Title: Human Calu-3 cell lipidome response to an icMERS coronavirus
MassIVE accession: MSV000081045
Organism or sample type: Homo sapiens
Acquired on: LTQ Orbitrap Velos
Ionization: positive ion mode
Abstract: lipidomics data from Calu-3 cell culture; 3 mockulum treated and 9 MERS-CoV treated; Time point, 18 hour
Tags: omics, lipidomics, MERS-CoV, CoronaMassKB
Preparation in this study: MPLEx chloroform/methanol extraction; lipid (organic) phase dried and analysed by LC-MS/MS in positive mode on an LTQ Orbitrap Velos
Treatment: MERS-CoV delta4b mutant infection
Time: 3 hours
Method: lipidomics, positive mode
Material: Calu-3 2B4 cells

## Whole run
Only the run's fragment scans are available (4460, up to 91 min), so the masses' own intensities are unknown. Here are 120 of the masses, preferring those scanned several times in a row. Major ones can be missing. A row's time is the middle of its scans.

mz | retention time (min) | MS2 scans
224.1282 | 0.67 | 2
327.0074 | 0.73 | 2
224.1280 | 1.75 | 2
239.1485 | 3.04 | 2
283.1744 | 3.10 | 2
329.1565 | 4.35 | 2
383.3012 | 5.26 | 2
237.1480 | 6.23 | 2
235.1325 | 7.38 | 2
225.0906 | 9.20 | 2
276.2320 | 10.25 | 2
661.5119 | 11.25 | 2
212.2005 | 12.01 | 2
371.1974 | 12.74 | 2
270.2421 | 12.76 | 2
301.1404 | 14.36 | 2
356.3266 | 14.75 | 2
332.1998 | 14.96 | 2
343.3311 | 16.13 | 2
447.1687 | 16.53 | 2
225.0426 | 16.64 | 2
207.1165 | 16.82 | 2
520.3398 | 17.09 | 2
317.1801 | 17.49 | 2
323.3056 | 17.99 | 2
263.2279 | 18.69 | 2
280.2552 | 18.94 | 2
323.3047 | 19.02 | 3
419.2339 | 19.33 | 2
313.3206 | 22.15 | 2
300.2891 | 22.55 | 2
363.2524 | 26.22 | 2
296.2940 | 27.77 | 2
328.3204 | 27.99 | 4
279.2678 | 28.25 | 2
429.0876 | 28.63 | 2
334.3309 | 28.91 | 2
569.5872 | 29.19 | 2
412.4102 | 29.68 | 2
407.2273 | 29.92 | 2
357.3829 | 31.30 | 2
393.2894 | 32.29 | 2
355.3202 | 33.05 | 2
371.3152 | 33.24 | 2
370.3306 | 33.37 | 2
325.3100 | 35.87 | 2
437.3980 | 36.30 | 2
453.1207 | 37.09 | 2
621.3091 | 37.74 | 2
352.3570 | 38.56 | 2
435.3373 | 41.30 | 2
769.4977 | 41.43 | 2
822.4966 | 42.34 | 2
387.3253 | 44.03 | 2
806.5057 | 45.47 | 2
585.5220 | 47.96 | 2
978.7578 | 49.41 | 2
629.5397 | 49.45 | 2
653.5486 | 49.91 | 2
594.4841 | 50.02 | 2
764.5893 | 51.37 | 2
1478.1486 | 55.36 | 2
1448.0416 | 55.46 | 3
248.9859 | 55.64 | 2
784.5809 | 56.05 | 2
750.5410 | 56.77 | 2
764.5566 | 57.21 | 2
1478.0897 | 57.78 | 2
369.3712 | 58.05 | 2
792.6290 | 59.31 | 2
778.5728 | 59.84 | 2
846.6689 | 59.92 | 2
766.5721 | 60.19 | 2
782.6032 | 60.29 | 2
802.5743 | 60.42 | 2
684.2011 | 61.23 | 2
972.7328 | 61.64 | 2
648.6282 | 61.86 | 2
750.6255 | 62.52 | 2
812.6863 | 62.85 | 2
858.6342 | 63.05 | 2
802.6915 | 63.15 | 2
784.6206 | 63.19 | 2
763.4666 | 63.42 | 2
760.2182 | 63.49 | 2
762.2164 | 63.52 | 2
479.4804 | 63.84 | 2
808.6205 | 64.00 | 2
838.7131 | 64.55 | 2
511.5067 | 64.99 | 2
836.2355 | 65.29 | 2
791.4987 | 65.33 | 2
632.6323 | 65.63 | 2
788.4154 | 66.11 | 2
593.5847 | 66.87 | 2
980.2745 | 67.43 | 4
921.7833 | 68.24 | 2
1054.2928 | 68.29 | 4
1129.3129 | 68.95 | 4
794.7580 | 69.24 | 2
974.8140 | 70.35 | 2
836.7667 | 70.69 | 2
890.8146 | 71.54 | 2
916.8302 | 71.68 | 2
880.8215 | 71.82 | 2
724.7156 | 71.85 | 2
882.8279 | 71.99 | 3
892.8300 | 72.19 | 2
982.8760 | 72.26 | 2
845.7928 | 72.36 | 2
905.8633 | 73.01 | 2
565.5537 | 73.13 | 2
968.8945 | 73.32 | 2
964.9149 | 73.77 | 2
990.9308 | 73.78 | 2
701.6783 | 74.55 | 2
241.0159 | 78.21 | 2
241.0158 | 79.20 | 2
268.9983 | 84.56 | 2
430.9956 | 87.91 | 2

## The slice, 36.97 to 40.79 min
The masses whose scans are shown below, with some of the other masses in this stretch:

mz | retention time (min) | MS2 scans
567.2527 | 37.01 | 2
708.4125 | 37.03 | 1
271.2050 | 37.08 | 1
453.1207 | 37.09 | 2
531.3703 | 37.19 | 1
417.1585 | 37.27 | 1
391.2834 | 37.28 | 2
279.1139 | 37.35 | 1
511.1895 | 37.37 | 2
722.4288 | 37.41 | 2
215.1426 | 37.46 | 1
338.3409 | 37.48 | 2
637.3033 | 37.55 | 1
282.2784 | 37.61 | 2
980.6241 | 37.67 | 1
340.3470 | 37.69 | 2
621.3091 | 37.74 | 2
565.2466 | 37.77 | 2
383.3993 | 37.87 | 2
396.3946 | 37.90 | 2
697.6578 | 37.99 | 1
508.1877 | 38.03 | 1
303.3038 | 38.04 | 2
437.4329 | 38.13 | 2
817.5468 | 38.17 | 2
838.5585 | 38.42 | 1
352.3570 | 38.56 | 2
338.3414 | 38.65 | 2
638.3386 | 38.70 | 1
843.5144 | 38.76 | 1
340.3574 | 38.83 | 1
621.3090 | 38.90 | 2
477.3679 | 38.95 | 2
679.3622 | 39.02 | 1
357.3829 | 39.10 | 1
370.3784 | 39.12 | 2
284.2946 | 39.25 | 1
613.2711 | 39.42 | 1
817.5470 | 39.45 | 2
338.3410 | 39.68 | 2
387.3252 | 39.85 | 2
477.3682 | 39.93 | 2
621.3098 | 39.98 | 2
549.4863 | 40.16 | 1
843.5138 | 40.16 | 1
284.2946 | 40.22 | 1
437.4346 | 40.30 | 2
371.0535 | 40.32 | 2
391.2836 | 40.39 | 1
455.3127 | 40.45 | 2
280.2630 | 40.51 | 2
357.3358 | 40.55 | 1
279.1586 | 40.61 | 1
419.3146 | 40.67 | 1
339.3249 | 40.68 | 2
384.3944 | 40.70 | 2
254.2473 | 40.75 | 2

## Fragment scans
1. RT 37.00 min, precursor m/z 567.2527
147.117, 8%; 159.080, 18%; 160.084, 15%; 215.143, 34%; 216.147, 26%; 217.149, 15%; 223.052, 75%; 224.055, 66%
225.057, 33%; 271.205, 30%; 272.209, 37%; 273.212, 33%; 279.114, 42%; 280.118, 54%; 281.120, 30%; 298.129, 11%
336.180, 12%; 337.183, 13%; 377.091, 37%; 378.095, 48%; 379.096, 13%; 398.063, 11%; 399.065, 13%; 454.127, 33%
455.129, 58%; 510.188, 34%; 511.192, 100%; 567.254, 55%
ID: Mass differences fit C4H8 to 511.192. Fragments with one fitting formula: 147.117 C11H15+. Formula: undetermined. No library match.

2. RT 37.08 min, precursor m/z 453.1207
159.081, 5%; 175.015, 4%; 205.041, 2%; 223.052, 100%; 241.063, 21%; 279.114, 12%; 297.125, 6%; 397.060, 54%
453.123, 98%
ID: Mass differences fit C4H8 to 397.060. Tentative formulas, best first: C21H27O7P2+ 0.15. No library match.

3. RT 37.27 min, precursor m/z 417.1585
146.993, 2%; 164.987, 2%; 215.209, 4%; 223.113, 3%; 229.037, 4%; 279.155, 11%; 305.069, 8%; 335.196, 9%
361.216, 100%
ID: Tentative composition C19H31O6P2+. This scan alone may not settle the call. Much of the strong signal is not assigned to this ion.

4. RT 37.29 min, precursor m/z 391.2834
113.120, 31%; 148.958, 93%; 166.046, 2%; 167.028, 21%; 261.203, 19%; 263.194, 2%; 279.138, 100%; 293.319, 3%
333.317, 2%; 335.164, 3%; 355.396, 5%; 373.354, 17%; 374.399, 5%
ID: Tentative composition C24H39O4+. This scan alone may not settle the call. Much of the strong signal is not assigned to this ion.

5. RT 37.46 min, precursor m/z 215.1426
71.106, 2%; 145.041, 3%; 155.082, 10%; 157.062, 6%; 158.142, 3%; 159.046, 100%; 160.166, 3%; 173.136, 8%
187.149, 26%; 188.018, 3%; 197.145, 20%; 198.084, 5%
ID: Mass differences fit CO to 187.149. Formula: undetermined. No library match.

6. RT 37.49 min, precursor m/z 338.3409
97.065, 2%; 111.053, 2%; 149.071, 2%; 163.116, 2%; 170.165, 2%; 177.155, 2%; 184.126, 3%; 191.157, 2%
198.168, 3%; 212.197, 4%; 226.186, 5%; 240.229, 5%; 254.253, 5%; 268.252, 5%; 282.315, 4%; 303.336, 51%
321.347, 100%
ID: Ion formula C22H44NO+; adduct and structure open. This scan alone may not settle the call. Much of the strong signal is not assigned to this ion.

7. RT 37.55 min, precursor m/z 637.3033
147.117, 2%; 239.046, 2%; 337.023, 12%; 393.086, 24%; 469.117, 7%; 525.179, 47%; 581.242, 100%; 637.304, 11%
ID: Mass differences fit C4H8 to 581.242. Tentative formulas, best first: C27H50NaO15+ 0.19. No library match.

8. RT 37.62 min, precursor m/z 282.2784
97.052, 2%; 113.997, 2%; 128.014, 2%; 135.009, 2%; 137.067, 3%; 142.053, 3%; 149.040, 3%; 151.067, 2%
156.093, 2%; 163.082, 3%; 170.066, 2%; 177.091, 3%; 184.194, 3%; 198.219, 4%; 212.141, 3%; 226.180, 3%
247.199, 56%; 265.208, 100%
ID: Ion formula C18H36NO+; adduct and structure open. This scan alone may not settle the call. Much of the strong signal is not assigned to this ion.

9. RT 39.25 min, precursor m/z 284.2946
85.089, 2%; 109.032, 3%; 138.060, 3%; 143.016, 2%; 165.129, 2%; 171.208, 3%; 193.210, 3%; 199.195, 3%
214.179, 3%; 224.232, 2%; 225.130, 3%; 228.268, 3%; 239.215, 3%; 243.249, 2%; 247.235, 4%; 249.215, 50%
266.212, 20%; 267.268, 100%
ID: Ion formula C18H38NO+; adduct and structure open. (p = 0.92).
Peak formulas, by exact mass: 267.268: C18H35O+ loss of NH3

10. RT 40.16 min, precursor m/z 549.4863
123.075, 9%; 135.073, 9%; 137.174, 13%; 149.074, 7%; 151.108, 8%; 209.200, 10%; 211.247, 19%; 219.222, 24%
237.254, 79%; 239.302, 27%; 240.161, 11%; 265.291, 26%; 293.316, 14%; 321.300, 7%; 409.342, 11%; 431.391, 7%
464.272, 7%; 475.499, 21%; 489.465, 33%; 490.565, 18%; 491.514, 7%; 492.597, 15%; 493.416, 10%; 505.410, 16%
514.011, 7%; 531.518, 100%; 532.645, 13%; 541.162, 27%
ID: Ion formula C35H65O4+; adduct and structure open. This scan alone may not settle the call.

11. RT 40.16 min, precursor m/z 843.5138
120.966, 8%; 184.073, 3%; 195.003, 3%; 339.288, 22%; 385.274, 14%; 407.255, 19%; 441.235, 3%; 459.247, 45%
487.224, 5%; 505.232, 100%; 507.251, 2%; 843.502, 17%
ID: Likely formula C46H77O10P ([M+Na]+, ion C46H77NaO10P+). (p = 0.98). Likely class: Glycerophospholipids.
Peak formulas, by exact mass: 339.288: C21H39O3+ | 385.274: C25H37O3+ | 459.247: C21H41NaO7P+ | 487.224: C27H36O6P+

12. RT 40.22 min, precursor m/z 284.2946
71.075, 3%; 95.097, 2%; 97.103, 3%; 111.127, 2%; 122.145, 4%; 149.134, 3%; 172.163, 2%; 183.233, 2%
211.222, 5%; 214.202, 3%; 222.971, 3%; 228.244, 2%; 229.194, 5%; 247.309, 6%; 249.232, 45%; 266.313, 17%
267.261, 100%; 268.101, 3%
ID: Tentative composition C18H38NO+. This scan alone may not settle the call.

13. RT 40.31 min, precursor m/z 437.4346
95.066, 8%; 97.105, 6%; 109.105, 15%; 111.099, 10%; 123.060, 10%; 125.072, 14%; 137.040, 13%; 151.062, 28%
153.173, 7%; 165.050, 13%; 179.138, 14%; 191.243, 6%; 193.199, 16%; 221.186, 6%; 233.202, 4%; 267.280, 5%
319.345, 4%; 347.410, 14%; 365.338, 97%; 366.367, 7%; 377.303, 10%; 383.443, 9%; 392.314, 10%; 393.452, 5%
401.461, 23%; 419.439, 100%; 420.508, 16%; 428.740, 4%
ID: Ion formula C29H57O2+; adduct and structure open. This scan alone may not settle the call. Much of the strong signal is not assigned to this ion.

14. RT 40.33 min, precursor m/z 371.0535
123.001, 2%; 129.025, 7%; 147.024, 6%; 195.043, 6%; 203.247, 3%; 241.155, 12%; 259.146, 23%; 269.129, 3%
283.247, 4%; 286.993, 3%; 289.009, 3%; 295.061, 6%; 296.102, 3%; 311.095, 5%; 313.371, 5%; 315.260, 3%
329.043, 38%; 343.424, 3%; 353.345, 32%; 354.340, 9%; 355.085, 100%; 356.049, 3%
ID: Reads as metal adduct ion. This scan alone may not settle the call. (p = 0.76)

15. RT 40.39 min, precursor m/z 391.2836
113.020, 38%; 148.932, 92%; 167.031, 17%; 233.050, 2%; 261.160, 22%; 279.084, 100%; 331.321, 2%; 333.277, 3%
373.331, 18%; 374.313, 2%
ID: Tentative composition C24H39O4+. This scan alone may not settle the call. Much of the strong signal is not assigned to this ion.

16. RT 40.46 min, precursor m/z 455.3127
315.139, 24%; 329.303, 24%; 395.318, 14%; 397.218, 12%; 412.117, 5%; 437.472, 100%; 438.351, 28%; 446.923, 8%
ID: Tentative composition C27H44NaO4+. This scan alone may not settle the call.

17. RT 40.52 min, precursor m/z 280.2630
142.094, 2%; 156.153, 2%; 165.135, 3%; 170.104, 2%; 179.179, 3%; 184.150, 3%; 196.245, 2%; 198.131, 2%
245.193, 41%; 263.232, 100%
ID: Tentative composition C18H34NO+. Much of the strong signal is not assigned to this ion.

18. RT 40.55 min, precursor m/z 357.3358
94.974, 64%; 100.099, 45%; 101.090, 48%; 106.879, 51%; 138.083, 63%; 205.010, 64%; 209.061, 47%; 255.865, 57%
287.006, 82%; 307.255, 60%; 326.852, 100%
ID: Tentative composition C22H45O3+. This scan alone may not settle the call.

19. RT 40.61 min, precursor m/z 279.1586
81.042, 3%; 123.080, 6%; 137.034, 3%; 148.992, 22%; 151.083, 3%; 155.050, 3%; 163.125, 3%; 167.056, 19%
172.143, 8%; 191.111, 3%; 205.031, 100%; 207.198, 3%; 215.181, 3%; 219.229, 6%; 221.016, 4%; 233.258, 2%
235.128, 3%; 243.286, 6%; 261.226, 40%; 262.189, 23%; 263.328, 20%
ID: Ion formula C16H23O4+; adduct and structure open. This scan alone may not settle the call. Much of the strong signal is not assigned to this ion.

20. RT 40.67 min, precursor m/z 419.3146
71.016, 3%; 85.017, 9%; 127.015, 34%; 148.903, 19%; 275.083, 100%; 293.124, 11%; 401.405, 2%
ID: Ion formula C26H43O4+; adduct and structure open. This scan alone may not settle the call. Much of the strong signal is not assigned to this ion.

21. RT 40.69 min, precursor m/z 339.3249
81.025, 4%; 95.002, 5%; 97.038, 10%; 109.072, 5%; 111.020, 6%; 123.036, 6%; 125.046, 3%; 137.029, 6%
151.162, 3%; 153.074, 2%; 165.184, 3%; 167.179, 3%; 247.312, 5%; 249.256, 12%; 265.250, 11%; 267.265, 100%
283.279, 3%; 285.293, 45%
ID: Ion formula C22H43O2+; adduct and structure open. This scan alone may not settle the call.

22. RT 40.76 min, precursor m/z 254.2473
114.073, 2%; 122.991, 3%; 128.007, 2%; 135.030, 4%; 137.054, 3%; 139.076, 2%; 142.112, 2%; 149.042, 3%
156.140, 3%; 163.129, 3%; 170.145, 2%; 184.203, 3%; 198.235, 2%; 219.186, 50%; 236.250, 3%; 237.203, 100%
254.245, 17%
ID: Ion formula C16H32NO+; adduct and structure open. This scan alone may not settle the call. Much of the strong signal is not assigned to this ion.

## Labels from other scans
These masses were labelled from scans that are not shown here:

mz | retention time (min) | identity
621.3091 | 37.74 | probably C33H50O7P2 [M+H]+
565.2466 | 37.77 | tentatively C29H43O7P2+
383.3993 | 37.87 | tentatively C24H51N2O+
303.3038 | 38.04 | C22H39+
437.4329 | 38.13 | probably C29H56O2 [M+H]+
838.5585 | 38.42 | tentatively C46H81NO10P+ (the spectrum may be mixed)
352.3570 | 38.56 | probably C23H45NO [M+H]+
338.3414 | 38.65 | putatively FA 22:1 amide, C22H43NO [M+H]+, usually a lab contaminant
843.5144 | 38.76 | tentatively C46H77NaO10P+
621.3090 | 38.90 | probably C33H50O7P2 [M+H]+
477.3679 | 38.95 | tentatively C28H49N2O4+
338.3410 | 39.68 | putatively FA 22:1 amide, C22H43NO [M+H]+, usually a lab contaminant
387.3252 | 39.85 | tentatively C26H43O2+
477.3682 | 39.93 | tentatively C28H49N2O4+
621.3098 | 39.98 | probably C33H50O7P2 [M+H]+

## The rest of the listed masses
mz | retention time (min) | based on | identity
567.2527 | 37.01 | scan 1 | not assigned
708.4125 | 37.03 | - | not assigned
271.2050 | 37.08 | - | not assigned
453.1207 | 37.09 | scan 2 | not assigned
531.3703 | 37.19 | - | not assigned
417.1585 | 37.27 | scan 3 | tentatively C19H31O6P2+ (the spectrum may be mixed)
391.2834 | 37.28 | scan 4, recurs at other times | tentatively C24H39O4+ (the spectrum may be mixed) (perhaps background, or a peak's tail)
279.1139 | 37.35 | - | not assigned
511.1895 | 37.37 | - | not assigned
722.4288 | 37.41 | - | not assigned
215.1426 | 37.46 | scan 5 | not assigned
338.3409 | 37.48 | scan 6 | probably C22H44NO+ (the spectrum may be mixed)
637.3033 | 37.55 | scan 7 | not assigned
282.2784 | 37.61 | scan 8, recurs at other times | probably C18H36NO+ (the spectrum may be mixed) (perhaps background, or a peak's tail)
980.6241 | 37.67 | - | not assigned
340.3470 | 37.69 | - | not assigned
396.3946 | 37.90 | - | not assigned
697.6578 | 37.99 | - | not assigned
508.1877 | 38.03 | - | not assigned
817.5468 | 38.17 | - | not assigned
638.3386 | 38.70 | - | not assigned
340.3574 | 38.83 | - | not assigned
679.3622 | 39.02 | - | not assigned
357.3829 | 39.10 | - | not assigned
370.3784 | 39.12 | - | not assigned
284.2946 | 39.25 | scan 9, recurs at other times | C18H38NO+ (perhaps background, or a peak's tail)
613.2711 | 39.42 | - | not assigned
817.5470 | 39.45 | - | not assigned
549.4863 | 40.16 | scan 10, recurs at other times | probably C35H65O4+ (perhaps background, or a peak's tail)
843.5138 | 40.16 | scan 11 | probably C46H77O10P [M+Na]+
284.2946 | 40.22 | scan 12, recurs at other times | tentatively C18H38NO+ (perhaps background, or a peak's tail)
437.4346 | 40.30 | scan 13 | probably C29H57O2+ (the spectrum may be mixed)
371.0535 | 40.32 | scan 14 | probably a metal adduct ion
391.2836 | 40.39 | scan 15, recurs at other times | tentatively C24H39O4+ (the spectrum may be mixed) (perhaps background, or a peak's tail)
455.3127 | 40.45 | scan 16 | tentatively C27H44NaO4+
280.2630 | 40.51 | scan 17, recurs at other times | tentatively C18H34NO+ (the spectrum may be mixed) (perhaps background, or a peak's tail)
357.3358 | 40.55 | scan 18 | tentatively C22H45O3+
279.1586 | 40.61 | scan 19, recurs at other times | probably C16H23O4+ (the spectrum may be mixed) (perhaps background, or a peak's tail)
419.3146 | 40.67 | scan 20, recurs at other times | probably C26H43O4+ (the spectrum may be mixed) (perhaps background, or a peak's tail)
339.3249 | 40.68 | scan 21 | probably C22H43O2+
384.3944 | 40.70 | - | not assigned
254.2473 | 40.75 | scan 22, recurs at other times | probably C16H32NO+ (the spectrum may be mixed) (perhaps background, or a peak's tail)